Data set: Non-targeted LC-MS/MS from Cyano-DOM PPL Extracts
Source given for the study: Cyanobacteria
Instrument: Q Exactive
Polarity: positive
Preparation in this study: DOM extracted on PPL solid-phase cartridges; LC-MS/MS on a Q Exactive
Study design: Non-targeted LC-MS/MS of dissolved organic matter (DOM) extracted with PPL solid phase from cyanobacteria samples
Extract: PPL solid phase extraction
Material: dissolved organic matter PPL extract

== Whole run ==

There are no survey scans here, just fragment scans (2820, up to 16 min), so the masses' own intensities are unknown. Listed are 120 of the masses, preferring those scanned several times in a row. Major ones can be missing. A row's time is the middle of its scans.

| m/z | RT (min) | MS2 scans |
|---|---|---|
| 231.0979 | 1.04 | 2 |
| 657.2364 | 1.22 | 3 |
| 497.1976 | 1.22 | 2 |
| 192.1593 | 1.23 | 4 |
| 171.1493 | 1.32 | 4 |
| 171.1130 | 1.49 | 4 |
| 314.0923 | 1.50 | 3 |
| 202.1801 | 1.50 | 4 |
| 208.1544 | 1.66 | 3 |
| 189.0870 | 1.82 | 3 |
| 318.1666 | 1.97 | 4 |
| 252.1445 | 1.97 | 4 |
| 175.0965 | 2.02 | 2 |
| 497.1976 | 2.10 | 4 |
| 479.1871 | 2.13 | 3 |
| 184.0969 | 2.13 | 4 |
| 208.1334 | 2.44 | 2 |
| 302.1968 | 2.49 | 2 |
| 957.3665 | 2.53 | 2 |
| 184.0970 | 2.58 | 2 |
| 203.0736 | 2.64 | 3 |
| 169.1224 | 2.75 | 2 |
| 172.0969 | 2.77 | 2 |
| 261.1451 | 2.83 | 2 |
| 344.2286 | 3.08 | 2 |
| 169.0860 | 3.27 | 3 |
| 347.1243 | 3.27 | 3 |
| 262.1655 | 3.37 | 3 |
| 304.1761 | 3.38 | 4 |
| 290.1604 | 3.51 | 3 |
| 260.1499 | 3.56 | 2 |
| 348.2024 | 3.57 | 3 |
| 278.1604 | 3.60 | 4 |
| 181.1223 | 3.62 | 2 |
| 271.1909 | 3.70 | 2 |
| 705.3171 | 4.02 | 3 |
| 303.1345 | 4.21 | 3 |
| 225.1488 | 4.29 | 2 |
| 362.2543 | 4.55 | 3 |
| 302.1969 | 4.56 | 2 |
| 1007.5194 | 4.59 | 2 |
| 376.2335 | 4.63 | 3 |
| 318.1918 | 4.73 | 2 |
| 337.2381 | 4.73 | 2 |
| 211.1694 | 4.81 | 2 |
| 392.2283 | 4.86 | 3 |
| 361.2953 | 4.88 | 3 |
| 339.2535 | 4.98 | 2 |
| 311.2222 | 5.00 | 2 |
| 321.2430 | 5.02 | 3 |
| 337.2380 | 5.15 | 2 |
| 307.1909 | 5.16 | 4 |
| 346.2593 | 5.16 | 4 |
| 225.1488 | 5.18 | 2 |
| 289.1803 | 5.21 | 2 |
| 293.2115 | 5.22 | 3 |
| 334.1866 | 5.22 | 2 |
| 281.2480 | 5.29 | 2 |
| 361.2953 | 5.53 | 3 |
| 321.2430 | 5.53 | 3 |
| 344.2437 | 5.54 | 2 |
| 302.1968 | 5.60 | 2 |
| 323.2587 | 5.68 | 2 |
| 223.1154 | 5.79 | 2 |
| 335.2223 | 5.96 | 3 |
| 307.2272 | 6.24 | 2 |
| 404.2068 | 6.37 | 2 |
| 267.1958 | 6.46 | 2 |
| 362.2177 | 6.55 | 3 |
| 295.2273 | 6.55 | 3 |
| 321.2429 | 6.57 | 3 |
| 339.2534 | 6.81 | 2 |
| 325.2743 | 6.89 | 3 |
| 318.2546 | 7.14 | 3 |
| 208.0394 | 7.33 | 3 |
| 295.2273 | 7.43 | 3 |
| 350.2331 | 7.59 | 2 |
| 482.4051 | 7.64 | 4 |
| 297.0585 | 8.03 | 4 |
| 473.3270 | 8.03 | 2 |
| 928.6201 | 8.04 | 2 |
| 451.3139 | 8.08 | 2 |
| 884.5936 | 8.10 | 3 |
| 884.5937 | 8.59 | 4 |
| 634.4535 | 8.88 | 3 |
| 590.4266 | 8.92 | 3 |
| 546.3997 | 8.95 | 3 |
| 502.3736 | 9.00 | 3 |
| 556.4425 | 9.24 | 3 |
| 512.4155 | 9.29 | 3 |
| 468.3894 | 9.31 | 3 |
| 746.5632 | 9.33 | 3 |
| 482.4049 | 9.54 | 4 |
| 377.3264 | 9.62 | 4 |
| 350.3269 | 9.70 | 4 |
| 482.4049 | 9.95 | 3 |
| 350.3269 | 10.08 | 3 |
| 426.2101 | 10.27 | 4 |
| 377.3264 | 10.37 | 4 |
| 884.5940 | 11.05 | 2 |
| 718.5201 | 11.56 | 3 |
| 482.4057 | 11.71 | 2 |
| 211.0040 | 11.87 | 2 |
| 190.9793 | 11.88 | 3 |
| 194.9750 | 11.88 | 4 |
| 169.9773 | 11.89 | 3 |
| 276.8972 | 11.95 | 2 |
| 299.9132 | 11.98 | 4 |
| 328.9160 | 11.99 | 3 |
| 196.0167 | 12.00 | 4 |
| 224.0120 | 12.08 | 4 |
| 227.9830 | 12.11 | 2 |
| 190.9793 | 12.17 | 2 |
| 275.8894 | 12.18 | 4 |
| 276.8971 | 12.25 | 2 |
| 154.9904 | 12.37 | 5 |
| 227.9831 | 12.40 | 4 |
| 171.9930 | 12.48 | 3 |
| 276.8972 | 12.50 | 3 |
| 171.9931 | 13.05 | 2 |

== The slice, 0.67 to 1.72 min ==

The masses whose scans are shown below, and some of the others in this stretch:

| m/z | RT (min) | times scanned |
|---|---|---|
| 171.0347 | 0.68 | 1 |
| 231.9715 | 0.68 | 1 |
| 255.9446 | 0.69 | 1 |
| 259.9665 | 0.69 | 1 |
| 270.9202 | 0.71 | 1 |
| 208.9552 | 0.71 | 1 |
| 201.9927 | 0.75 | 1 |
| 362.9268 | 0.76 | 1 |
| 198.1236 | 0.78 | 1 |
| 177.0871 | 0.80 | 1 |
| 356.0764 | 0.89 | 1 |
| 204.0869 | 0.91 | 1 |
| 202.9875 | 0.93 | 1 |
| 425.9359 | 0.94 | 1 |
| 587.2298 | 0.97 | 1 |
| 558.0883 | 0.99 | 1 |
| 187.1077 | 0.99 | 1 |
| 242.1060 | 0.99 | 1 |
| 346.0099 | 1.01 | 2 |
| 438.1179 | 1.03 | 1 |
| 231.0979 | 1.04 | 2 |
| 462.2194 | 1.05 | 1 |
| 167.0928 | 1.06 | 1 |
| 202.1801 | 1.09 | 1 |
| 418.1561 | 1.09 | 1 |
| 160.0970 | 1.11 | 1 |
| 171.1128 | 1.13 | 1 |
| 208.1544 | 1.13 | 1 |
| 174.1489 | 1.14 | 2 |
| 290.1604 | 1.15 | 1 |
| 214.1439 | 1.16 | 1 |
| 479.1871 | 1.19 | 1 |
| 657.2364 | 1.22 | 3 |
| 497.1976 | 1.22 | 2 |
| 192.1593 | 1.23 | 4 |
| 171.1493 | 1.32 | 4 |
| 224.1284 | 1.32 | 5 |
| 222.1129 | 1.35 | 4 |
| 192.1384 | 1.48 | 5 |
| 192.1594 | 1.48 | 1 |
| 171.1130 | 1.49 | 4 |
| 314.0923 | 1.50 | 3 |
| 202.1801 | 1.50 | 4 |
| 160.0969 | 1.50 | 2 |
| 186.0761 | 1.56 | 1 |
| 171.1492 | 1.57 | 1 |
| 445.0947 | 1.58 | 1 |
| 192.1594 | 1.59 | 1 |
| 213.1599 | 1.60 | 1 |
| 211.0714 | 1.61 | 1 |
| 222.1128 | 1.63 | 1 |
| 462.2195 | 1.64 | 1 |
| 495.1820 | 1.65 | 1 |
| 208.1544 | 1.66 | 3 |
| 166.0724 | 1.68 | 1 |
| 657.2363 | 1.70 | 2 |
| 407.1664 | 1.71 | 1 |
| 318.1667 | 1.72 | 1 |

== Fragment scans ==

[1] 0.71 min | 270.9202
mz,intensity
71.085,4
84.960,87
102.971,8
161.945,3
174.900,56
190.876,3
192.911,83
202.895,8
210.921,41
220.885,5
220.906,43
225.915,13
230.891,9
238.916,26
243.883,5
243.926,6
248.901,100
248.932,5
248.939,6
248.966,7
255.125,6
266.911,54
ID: Reads as inorganic or metal-containing ion.

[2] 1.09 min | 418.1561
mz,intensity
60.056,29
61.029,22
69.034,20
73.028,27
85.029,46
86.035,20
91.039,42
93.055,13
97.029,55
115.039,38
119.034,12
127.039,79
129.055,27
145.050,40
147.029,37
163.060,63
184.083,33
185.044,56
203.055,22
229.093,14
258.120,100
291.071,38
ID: Likely formula C14H24O13 ([M+NH4]+, ion C14H28NO13+).
Annotated peaks:
- m/z 61.029 C2H5O2+
- m/z 69.034 C4H5O+
- m/z 73.028 C3H5O2+
- m/z 85.029 C4H5O2+
- m/z 91.039 C3H7O3+
- m/z 93.055 C3H9O3+
- m/z 97.029 C5H5O2+
- m/z 115.039 C5H7O3+
- m/z 119.034 C4H7O4+
- m/z 127.039 C6H7O3+
- m/z 129.055 C6H9O3+
- m/z 145.050 C6H9O4+
- m/z 147.029 C5H7O5+
- m/z 163.060 C6H11O5+
- m/z 185.044 C8H9O5+
- m/z 203.055 C8H11O6+
- m/z 229.093 C10H15NO5+•
- m/z 291.071 C11H15O9+

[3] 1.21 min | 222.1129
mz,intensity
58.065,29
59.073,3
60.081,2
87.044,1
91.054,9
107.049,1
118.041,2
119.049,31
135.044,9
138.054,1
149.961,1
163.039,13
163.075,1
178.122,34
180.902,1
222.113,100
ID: Ion formula C12H16NO3+; adduct and structure open.
Structure candidates for C12H16NO3 [M]+, most likely first:
- C[N+](C)(C)CC(=O)c1ccc(C(=O)O)cc1 (in silico), p=0.09
- C[N+](C)(C)C(C(=O)O)C(=O)c1ccccc1 (in silico), p=0.07
- not listed, p=0.84
Annotated peaks:
- m/z 58.065 C3H8N+ (C9H8O3 lost)
- m/z 60.081 C3H10N+ (C9H6O3 lost)
- m/z 91.054 C7H7+ (C5H9NO3 lost)
- m/z 119.049 C8H7O+ (C4H9NO2 lost)
- m/z 135.044 C8H7O2+ (C4H9NO lost)
- m/z 163.039 C9H7O3+ (C3H9N lost)
- m/z 178.122 C11H16NO+ (CO2 lost)
- m/z 222.113 C12H16NO3+ precursor

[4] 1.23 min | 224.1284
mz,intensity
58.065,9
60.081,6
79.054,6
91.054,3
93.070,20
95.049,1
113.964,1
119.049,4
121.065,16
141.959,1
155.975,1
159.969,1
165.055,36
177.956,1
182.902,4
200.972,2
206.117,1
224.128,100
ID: Ion formula C12H18NO3+; adduct and structure open.
Annotated peaks:
- m/z 58.065 C3H8N+ (C9H10O3 lost)
- m/z 60.081 C3H10N+ (C9H8O3 lost)
- m/z 79.054 C6H7+ (C6H11NO3 lost)
- m/z 91.054 C7H7+ (C5H11NO3 lost)
- m/z 93.070 C7H9+ (C5H9NO3 lost)
- m/z 119.049 C8H7O+ (C4H11NO2 lost)
- m/z 121.065 C8H9O+ (C4H9NO2 lost)
- m/z 165.055 C9H9O3+ (C3H9N lost)
- m/z 224.128 C12H18NO3+ precursor

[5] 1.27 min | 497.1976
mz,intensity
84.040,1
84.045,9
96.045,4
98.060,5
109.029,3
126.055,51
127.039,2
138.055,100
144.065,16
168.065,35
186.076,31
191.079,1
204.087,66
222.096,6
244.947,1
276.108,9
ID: Neutral formula C19H32N2O13 ([M+H]+); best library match (NAG)(NAM)-None, SMILES CC(=O)NC1C(OC2C(CO)OC(O)C(NC(C)=O)C2OC(C)C(=O)O)OC(CO)C(O)C1O. Regioisomers cannot be ruled out by MS2. Compound class: Organic oxygen compounds > Organooxygen compounds.
Annotated peaks:
- m/z 84.045 C4H6NO+
- m/z 98.060 C5H8NO+
- m/z 126.055 C6H8NO2+
- m/z 138.055 C7H8NO2+
- m/z 144.065 C6H10NO3+
- m/z 168.065 C8H10NO3+
- m/z 186.076 C8H12NO4+
- m/z 204.087 C8H14NO5+ HexNAc oxonium
- m/z 276.108 C11H18NO7+ from *C1C(CO)OC(O)C(NC(C)=O)C1OC(C)C(=O)O

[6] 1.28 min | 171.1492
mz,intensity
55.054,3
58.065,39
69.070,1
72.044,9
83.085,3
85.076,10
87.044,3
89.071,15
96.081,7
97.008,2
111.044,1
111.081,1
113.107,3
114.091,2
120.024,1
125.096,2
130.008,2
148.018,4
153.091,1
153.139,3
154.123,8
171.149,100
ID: Likely formula C9H18N2O ([M+H]+, ion C9H19N2O+).
Structure candidates for C9H18N2O [M+H]+, most likely first:
- CC1(C)CC(=NO)CC(C)(C)N1, p=0.10
- not listed, p=0.90
Annotated peaks:
- m/z 55.054 C4H7+ (C5H12N2O lost)
- m/z 58.065 C3H8N+ (C6H11NO lost)
- m/z 72.044 C3H6NO+ (C6H13N lost)
- m/z 83.085 C6H11+ (C3H8N2O lost)
- m/z 85.076 C4H9N2+ (C5H10O lost)
- m/z 89.071 C3H9N2O+ (C6H10 lost)
- m/z 96.081 C6H10N+ (C3H9NO lost)
- m/z 113.107 C6H13N2+ (C3H6O lost)
- m/z 114.091 C6H12NO+ (C3H7N lost)
- m/z 125.096 C8H13O+ (CH6N2 lost)
- m/z 153.139 C9H17N2+ (H2O lost)
- m/z 154.123 C9H16NO+ (NH3 lost)
- m/z 171.149 C9H19N2O+ precursor

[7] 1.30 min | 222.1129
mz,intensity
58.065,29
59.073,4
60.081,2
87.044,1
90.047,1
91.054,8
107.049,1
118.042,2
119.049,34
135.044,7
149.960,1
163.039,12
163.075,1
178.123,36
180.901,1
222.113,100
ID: Ion formula C12H16NO3+; adduct and structure open.
Structure candidates for C12H16NO3 [M]+, most likely first:
- C[N+](C)(C)CC(=O)c1ccc(C(=O)O)cc1 (in silico), p=0.09
- C[N+](C)(C)C(C(=O)O)C(=O)c1ccccc1 (in silico), p=0.07
- not listed, p=0.84
Annotated peaks:
- m/z 58.065 C3H8N+ (C9H8O3 lost)
- m/z 60.081 C3H10N+ (C9H6O3 lost)
- m/z 91.054 C7H7+ (C5H9NO3 lost)
- m/z 119.049 C8H7O+ (C4H9NO2 lost)
- m/z 135.044 C8H7O2+ (C4H9NO lost)
- m/z 163.039 C9H7O3+ (C3H9N lost)
- m/z 178.123 C11H16NO+ (CO2 lost)
- m/z 222.113 C12H16NO3+ precursor

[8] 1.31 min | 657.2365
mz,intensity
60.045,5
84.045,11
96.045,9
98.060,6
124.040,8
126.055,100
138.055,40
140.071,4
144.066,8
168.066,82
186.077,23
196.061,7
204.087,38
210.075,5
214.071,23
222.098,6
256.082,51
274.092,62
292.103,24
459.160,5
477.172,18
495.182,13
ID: Ion formula C25H41N2O18+; adduct and structure open. Likely class: Organooxygen compounds.
Annotated peaks:
- m/z 60.045 C2H6NO+
- m/z 84.045 C4H6NO+
- m/z 96.045 C5H6NO+
- m/z 98.060 C5H8NO+
- m/z 124.040 C6H6NO2+
- m/z 126.055 C6H8NO2+
- m/z 138.055 C7H8NO2+
- m/z 140.071 C7H10NO2+
- m/z 144.066 C6H10NO3+
- m/z 168.066 C8H10NO3+
- m/z 186.077 C8H12NO4+
- m/z 196.061 C9H10NO4+
- m/z 204.087 C8H14NO5+
- m/z 210.075 C10H12NO4+
- m/z 214.071 C9H12NO5+
- m/z 222.098 C8H16NO6+
- m/z 256.082 C11H14NO6+
- m/z 274.092 C11H16NO7+
- m/z 292.103 C11H18NO8+
- m/z 459.160 C19H27N2O11+ (C6H14O7 lost)
- m/z 477.172 C19H29N2O12+ (C6H12O6 lost)
- m/z 495.182 C19H31N2O13+ (C6H10O5 lost)

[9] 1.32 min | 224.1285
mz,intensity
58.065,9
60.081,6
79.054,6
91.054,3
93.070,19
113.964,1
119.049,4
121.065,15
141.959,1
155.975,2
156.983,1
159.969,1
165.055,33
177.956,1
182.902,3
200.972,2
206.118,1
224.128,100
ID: Ion formula C12H18NO3+; adduct and structure open.
Annotated peaks:
- m/z 58.065 C3H8N+ (C9H10O3 lost)
- m/z 60.081 C3H10N+ (C9H8O3 lost)
- m/z 79.054 C6H7+ (C6H11NO3 lost)
- m/z 91.054 C7H7+ (C5H11NO3 lost)
- m/z 93.070 C7H9+ (C5H9NO3 lost)
- m/z 119.049 C8H7O+ (C4H11NO2 lost)
- m/z 121.065 C8H9O+ (C4H9NO2 lost)
- m/z 165.055 C9H9O3+ (C3H9N lost)
- m/z 224.128 C12H18NO3+ precursor

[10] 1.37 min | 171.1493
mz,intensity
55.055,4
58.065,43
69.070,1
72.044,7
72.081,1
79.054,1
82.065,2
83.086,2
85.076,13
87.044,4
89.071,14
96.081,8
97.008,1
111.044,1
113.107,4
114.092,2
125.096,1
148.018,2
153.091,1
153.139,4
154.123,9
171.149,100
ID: Likely formula C9H18N2O ([M+H]+, ion C9H19N2O+).
Structure candidates for C9H18N2O [M+H]+, most likely first:
- CC1(C)CC(=NO)CC(C)(C)N1, p=0.10
- not listed, p=0.90
Annotated peaks:
- m/z 55.055 C4H7+ (C5H12N2O lost)
- m/z 58.065 C3H8N+ (C6H11NO lost)
- m/z 72.044 C3H6NO+ (C6H13N lost)
- m/z 83.086 C6H11+ (C3H8N2O lost)
- m/z 85.076 C4H9N2+ (C5H10O lost)
- m/z 89.071 C3H9N2O+ (C6H10 lost)
- m/z 96.081 C6H10N+ (C3H9NO lost)
- m/z 113.107 C6H13N2+ (C3H6O lost)
- m/z 114.092 C6H12NO+ (C3H7N lost)
- m/z 153.139 C9H17N2+ (H2O lost)
- m/z 154.123 C9H16NO+ (NH3 lost)
- m/z 171.149 C9H19N2O+ precursor

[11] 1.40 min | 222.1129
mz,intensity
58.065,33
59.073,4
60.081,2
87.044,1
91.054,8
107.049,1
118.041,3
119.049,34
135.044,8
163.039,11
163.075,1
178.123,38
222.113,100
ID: Ion formula C12H16NO3+; adduct and structure open.
Structure candidates for C12H16NO3 [M]+, most likely first:
- C[N+](C)(C)CC(=O)c1ccc(C(=O)O)cc1 (in silico), p=0.09
- C[N+](C)(C)C(C(=O)O)C(=O)c1ccccc1 (in silico), p=0.07
- not listed, p=0.84
Annotated peaks:
- m/z 58.065 C3H8N+ (C9H8O3 lost)
- m/z 60.081 C3H10N+ (C9H6O3 lost)
- m/z 91.054 C7H7+ (C5H9NO3 lost)
- m/z 119.049 C8H7O+ (C4H9NO2 lost)
- m/z 135.044 C8H7O2+ (C4H9NO lost)
- m/z 163.039 C9H7O3+ (C3H9N lost)
- m/z 178.123 C11H16NO+ (CO2 lost)
- m/z 222.113 C12H16NO3+ precursor

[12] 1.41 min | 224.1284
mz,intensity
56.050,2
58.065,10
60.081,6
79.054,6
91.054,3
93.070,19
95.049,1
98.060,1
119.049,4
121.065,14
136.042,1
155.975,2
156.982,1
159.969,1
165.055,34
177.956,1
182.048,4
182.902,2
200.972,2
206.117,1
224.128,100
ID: Ion formula C12H18NO3+; adduct and structure open.
Annotated peaks:
- m/z 56.050 C3H6N+ (C9H12O3 lost)
- m/z 58.065 C3H8N+ (C9H10O3 lost)
- m/z 60.081 C3H10N+ (C9H8O3 lost)
- m/z 79.054 C6H7+ (C6H11NO3 lost)
- m/z 91.054 C7H7+ (C5H11NO3 lost)
- m/z 93.070 C7H9+ (C5H9NO3 lost)
- m/z 119.049 C8H7O+ (C4H11NO2 lost)
- m/z 121.065 C8H9O+ (C4H9NO2 lost)
- m/z 165.055 C9H9O3+ (C3H9N lost)
- m/z 224.128 C12H18NO3+ precursor

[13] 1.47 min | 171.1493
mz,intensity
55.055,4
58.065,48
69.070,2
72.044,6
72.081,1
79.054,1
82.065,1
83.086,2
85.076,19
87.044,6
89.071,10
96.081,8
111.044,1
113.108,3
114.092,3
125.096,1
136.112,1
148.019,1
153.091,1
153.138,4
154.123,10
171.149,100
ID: Likely formula C9H18N2O ([M+H]+, ion C9H19N2O+).
Structure candidates for C9H18N2O [M+H]+, most likely first:
- CC1(C)CC(=NO)CC(C)(C)N1, p=0.10
- not listed, p=0.90
Annotated peaks:
- m/z 55.055 C4H7+ (C5H12N2O lost)
- m/z 58.065 C3H8N+ (C6H11NO lost)
- m/z 72.044 C3H6NO+ (C6H13N lost)
- m/z 83.086 C6H11+ (C3H8N2O lost)
- m/z 85.076 C4H9N2+ (C5H10O lost)
- m/z 89.071 C3H9N2O+ (C6H10 lost)
- m/z 96.081 C6H10N+ (C3H9NO lost)
- m/z 113.108 C6H13N2+ (C3H6O lost)
- m/z 114.092 C6H12NO+ (C3H7N lost)
- m/z 153.138 C9H17N2+ (H2O lost)
- m/z 154.123 C9H16NO+ (NH3 lost)
- m/z 171.149 C9H19N2O+ precursor

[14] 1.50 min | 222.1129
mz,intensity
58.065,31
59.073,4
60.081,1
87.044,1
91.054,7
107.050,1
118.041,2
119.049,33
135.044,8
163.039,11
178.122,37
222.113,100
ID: Ion formula C12H16NO3+; adduct and structure open.
Structure candidates for C12H16NO3 [M]+, most likely first:
- C[N+](C)(C)CC(=O)c1ccc(C(=O)O)cc1 (in silico), p=0.09
- C[N+](C)(C)C(C(=O)O)C(=O)c1ccccc1 (in silico), p=0.07
- not listed, p=0.84
Annotated peaks:
- m/z 58.065 C3H8N+ (C9H8O3 lost)
- m/z 91.054 C7H7+ (C5H9NO3 lost)
- m/z 119.049 C8H7O+ (C4H9NO2 lost)
- m/z 135.044 C8H7O2+ (C4H9NO lost)
- m/z 163.039 C9H7O3+ (C3H9N lost)
- m/z 178.122 C11H16NO+ (CO2 lost)
- m/z 222.113 C12H16NO3+ precursor

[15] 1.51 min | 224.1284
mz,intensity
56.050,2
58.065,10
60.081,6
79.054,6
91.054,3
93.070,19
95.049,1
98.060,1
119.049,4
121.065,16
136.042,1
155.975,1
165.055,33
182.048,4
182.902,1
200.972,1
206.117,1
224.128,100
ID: Ion formula C12H18NO3+; adduct and structure open.
Annotated peaks:
- m/z 56.050 C3H6N+ (C9H12O3 lost)
- m/z 58.065 C3H8N+ (C9H10O3 lost)
- m/z 60.081 C3H10N+ (C9H8O3 lost)
- m/z 79.054 C6H7+ (C6H11NO3 lost)
- m/z 91.054 C7H7+ (C5H11NO3 lost)
- m/z 93.070 C7H9+ (C5H9NO3 lost)
- m/z 119.049 C8H7O+ (C4H11NO2 lost)
- m/z 121.065 C8H9O+ (C4H9NO2 lost)
- m/z 165.055 C9H9O3+ (C3H9N lost)
- m/z 224.128 C12H18NO3+ precursor

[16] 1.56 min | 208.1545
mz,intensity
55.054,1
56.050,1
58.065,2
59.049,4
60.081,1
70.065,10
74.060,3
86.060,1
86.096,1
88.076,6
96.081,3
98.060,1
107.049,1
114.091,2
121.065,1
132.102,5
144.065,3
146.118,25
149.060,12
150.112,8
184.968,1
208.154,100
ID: Ion formula C9H22NO4+; adduct and structure open.
Annotated peaks:
- m/z 56.050 C3H6N+
- m/z 58.065 C3H8N+ (C6H14O4 lost)
- m/z 59.049 C3H7O+ (C6H15NO3 lost)
- m/z 60.081 C3H10N+ (C6H12O4 lost)
- m/z 70.065 C4H8N+
- m/z 74.060 C3H8NO+ (C6H14O3 lost)
- m/z 86.060 C4H8NO+
- m/z 88.076 C4H10NO+ (C5H12O3 lost)
- m/z 96.081 C6H10N+
- m/z 98.060 C5H8NO+
- m/z 114.091 C6H12NO+
- m/z 132.102 C6H14NO2+ (C3H8O2 lost)
- m/z 146.118 C7H16NO2+ (C2H6O2 lost)
- m/z 150.112 C6H16NO3+ (C3H6O lost)
- m/z 208.154 C9H22NO4+ precursor

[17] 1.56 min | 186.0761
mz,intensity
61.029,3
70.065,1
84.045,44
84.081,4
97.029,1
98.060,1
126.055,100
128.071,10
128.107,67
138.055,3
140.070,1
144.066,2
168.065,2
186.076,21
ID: Ion formula C8H12NO4+; adduct and structure open.
Annotated peaks:
- m/z 84.045 C4H6NO+ (C4H6O3 lost)
- m/z 84.081 C5H10N+ (C3H2O4 lost)
- m/z 126.055 C6H8NO2+ (C2H4O2 lost)
- m/z 128.071 C6H10NO2+ (C2H2O2 lost)
- m/z 186.076 C8H12NO4+ precursor

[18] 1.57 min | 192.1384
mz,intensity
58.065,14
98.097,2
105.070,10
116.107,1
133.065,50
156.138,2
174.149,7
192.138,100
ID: Ion formula C12H18NO+; adduct and structure open.
Annotated peaks:
- m/z 58.065 C3H8N+ (C9H10O lost)
- m/z 105.070 C8H9+ (C4H9NO lost)
- m/z 133.065 C9H9O+ (C3H9N lost)
- m/z 192.138 C12H18NO+ precursor

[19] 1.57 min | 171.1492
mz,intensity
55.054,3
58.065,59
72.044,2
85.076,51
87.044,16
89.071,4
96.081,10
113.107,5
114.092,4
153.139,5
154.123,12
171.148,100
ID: Ion formula C9H19N2O+; adduct and structure open.
Structure candidates, most likely first:
- 6-amino-N-(3-hydroxypropyl)hexanamide, NCCCCCC(=O)NCCCO as [M+H-H2O]+, p=0.09
- NCCCNC(=O)CCCCCO as [M+H-H2O]+ (in silico), p=0.08
- 6-amino-N-cyclopropylhexanamide, NCCCCCC(=O)NC1CC1 as [M+H]+, p=0.03
- not listed, p=0.80
Annotated peaks:
- m/z 55.054 C4H7+ (C5H12N2O lost)
- m/z 58.065 C3H8N+ (C6H11NO lost)
- m/z 85.076 C4H9N2+ (C5H10O lost)
- m/z 89.071 C3H9N2O+ (C6H10 lost)
- m/z 96.081 C6H10N+ (C3H9NO lost)
- m/z 113.107 C6H13N2+ (C3H6O lost)
- m/z 114.092 C6H12NO+ (C3H7N lost)
- m/z 153.139 C9H17N2+ (H2O lost)
- m/z 154.123 C9H16NO+ (NH3 lost)
- m/z 171.148 C9H19N2O+ precursor

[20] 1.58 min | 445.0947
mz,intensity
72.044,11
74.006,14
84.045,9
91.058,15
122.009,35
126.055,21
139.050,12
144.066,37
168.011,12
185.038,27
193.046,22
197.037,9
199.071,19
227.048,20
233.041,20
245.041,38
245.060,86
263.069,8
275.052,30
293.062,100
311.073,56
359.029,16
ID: Fragments with one fitting formula: 144.066 C6H10NO3+, 139.050 C6H7N2O2+, 126.055 C6H8NO2+, 84.045 C4H6NO+, 72.044 C3H6NO+. Formula candidates: C14H25N2O10S2+ 0.10.

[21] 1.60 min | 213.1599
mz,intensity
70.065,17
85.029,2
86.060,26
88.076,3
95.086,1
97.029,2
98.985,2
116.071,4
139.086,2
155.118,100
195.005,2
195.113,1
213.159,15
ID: Ion formula C11H21N2O2+; adduct and structure open.
Annotated peaks:
- m/z 70.065 C4H8N+ (C7H13NO2 lost)
- m/z 86.060 C4H8NO+ (C7H13NO lost)
- m/z 116.071 C5H10NO2+ (C6H11N lost)
- m/z 155.118 C8H15N2O+ (C3H6O lost)
- m/z 213.159 C11H21N2O2+ precursor

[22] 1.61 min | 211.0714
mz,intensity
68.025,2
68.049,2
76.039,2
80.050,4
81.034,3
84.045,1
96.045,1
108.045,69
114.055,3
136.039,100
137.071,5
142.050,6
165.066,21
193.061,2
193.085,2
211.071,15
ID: Ion formula C9H11N2O4+; adduct and structure open. Likely class: Carboxylic acids and derivatives.
Annotated peaks:
- m/z 80.050 C5H6N+ (C4H5NO4 lost)
- m/z 108.045 C6H6NO+ (C3H5NO3 lost)
- m/z 136.039 C7H6NO2+ (C2H5NO2 lost)
- m/z 137.071 C7H9N2O+ (C2H2O3 lost)
- m/z 142.050 C6H8NO3+ (C3H3NO lost)
- m/z 165.066 C8H9N2O2+ (CH2O2 lost)
- m/z 211.071 C9H11N2O4+ precursor

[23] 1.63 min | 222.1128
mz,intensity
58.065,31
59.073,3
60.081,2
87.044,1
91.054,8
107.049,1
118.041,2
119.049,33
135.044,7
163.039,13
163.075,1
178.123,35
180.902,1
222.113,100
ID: Ion formula C12H16NO3+; adduct and structure open.
Structure candidates for C12H16NO3 [M]+, most likely first:
- C[N+](C)(C)CC(=O)c1ccc(C(=O)O)cc1 (in silico), p=0.09
- C[N+](C)(C)C(C(=O)O)C(=O)c1ccccc1 (in silico), p=0.07
- not listed, p=0.84
Annotated peaks:
- m/z 58.065 C3H8N+ (C9H8O3 lost)
- m/z 60.081 C3H10N+ (C9H6O3 lost)
- m/z 91.054 C7H7+ (C5H9NO3 lost)
- m/z 119.049 C8H7O+ (C4H9NO2 lost)
- m/z 135.044 C8H7O2+ (C4H9NO lost)
- m/z 163.039 C9H7O3+ (C3H9N lost)
- m/z 178.123 C11H16NO+ (CO2 lost)
- m/z 222.113 C12H16NO3+ precursor

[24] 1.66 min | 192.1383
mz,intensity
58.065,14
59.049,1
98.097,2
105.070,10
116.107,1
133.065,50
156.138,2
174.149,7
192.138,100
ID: Ion formula C12H18NO+; adduct and structure open.
Annotated peaks:
- m/z 58.065 C3H8N+ (C9H10O lost)
- m/z 105.070 C8H9+ (C4H9NO lost)
- m/z 133.065 C9H9O+ (C3H9N lost)
- m/z 192.138 C12H18NO+ precursor

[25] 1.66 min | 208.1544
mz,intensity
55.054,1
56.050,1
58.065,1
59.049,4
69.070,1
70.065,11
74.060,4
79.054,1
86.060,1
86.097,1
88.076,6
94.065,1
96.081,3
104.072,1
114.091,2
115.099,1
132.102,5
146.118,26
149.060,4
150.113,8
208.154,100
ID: Ion formula C9H22NO4+; adduct and structure open.
Structure candidates for C9H22NO4 [M]+, most likely first:
- tris(2-hydroxyethyl)-(2-hydroxypropyl)azanium, CC(O)C[N+](CCO)(CCO)CCO, p=0.19
- not listed, p=0.81
Annotated peaks:
- m/z 56.050 C3H6N+
- m/z 58.065 C3H8N+ (C6H14O4 lost)
- m/z 59.049 C3H7O+ (C6H15NO3 lost)
- m/z 70.065 C4H8N+
- m/z 74.060 C3H8NO+ (C6H14O3 lost)
- m/z 86.097 C5H12N+ (C4H10O4 lost)
- m/z 88.076 C4H10NO+ (C5H12O3 lost)
- m/z 96.081 C6H10N+
- m/z 114.091 C6H12NO+
- m/z 132.102 C6H14NO2+ (C3H8O2 lost)
- m/z 146.118 C7H16NO2+ (C2H6O2 lost)
- m/z 150.113 C6H16NO3+ (C3H6O lost)
- m/z 208.154 C9H22NO4+ precursor

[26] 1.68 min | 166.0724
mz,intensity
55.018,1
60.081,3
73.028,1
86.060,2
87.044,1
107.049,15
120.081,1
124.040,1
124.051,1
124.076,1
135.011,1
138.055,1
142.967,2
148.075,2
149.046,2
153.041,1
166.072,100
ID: Likely formula C6H7N5O ([M+H]+, ion C6H8N5O+).

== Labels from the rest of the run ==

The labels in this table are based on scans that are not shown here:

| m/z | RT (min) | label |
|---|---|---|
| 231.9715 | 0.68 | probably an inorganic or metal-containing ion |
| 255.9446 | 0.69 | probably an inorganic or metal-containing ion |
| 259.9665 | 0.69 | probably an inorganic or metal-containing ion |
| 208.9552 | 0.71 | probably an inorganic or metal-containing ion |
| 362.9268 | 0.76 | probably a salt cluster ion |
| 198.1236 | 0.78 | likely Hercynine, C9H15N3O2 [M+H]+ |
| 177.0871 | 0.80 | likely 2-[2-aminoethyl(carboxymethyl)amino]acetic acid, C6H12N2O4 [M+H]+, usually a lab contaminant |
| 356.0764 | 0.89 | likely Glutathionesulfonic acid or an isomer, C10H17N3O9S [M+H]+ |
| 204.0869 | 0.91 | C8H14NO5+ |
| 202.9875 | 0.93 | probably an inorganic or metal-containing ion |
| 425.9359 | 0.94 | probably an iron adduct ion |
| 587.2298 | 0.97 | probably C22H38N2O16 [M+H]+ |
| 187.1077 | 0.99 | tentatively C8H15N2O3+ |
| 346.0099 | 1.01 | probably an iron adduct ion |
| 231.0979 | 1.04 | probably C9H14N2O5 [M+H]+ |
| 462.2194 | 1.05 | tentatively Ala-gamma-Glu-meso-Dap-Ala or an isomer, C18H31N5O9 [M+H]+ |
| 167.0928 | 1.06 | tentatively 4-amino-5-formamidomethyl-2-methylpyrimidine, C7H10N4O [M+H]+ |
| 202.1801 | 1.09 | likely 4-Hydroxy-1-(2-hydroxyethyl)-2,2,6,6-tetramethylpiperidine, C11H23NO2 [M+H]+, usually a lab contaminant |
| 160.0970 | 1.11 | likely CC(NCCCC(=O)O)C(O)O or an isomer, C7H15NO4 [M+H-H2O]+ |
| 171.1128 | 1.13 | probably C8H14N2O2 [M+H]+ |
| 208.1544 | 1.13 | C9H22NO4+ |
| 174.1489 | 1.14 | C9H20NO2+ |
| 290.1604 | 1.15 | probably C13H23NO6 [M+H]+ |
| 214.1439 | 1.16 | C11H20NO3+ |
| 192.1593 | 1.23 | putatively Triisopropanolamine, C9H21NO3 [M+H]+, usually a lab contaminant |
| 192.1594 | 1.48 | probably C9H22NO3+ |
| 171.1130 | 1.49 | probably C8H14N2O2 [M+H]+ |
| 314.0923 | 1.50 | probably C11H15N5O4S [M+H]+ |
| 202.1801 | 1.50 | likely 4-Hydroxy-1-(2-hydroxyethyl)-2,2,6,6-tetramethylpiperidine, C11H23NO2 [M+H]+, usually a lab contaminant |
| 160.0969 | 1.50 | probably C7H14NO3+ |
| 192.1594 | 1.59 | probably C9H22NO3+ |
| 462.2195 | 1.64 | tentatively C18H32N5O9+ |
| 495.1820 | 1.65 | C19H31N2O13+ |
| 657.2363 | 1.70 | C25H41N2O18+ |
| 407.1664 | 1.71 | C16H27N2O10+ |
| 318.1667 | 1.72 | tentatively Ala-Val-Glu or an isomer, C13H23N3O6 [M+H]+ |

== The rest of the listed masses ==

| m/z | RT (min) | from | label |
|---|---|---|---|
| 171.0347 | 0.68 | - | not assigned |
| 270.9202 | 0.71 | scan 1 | probably an inorganic or metal-containing ion |
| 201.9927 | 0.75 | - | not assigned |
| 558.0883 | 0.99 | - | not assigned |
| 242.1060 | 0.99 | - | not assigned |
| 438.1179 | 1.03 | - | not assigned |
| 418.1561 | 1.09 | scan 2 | probably C14H24O13 [M+NH4]+ |
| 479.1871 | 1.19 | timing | probably [M+H-H2O]+ of the molecule that gives 497.1976 (putatively (NAG)(NAM)-None) |
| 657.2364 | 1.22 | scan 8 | C25H41N2O18+ |
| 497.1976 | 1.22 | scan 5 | putatively (NAG)(NAM)-None, C19H32N2O13 [M+H]+ |
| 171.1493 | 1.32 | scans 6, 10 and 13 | probably C9H18N2O [M+H]+ |
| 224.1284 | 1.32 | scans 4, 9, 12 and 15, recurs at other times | C12H18NO3+ (perhaps background, or a peak's tail) |
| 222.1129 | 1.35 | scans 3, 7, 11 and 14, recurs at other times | C12H16NO3+ (perhaps background, or a peak's tail) |
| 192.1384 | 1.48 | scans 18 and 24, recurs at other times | C12H18NO+ (perhaps background, or a peak's tail) |
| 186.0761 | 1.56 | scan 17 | C8H12NO4+ |
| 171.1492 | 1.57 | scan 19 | C9H19N2O+ |
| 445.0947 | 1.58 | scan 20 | not assigned |
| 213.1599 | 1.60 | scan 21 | C11H21N2O2+ |
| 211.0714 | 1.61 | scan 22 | C9H11N2O4+ |
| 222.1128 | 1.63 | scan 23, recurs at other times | C12H16NO3+ (perhaps background, or a peak's tail) |
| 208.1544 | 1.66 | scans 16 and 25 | C9H22NO4+ |
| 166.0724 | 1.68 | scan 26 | probably C6H7N5O [M+H]+ |

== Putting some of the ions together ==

- At 1.22 min, 2 masses probably come from one molecule, putatively (NAG)(NAM)-None (C19H32N2O13): 497.1976 [M+H]+ and 479.1871 [M+H-H2O]+.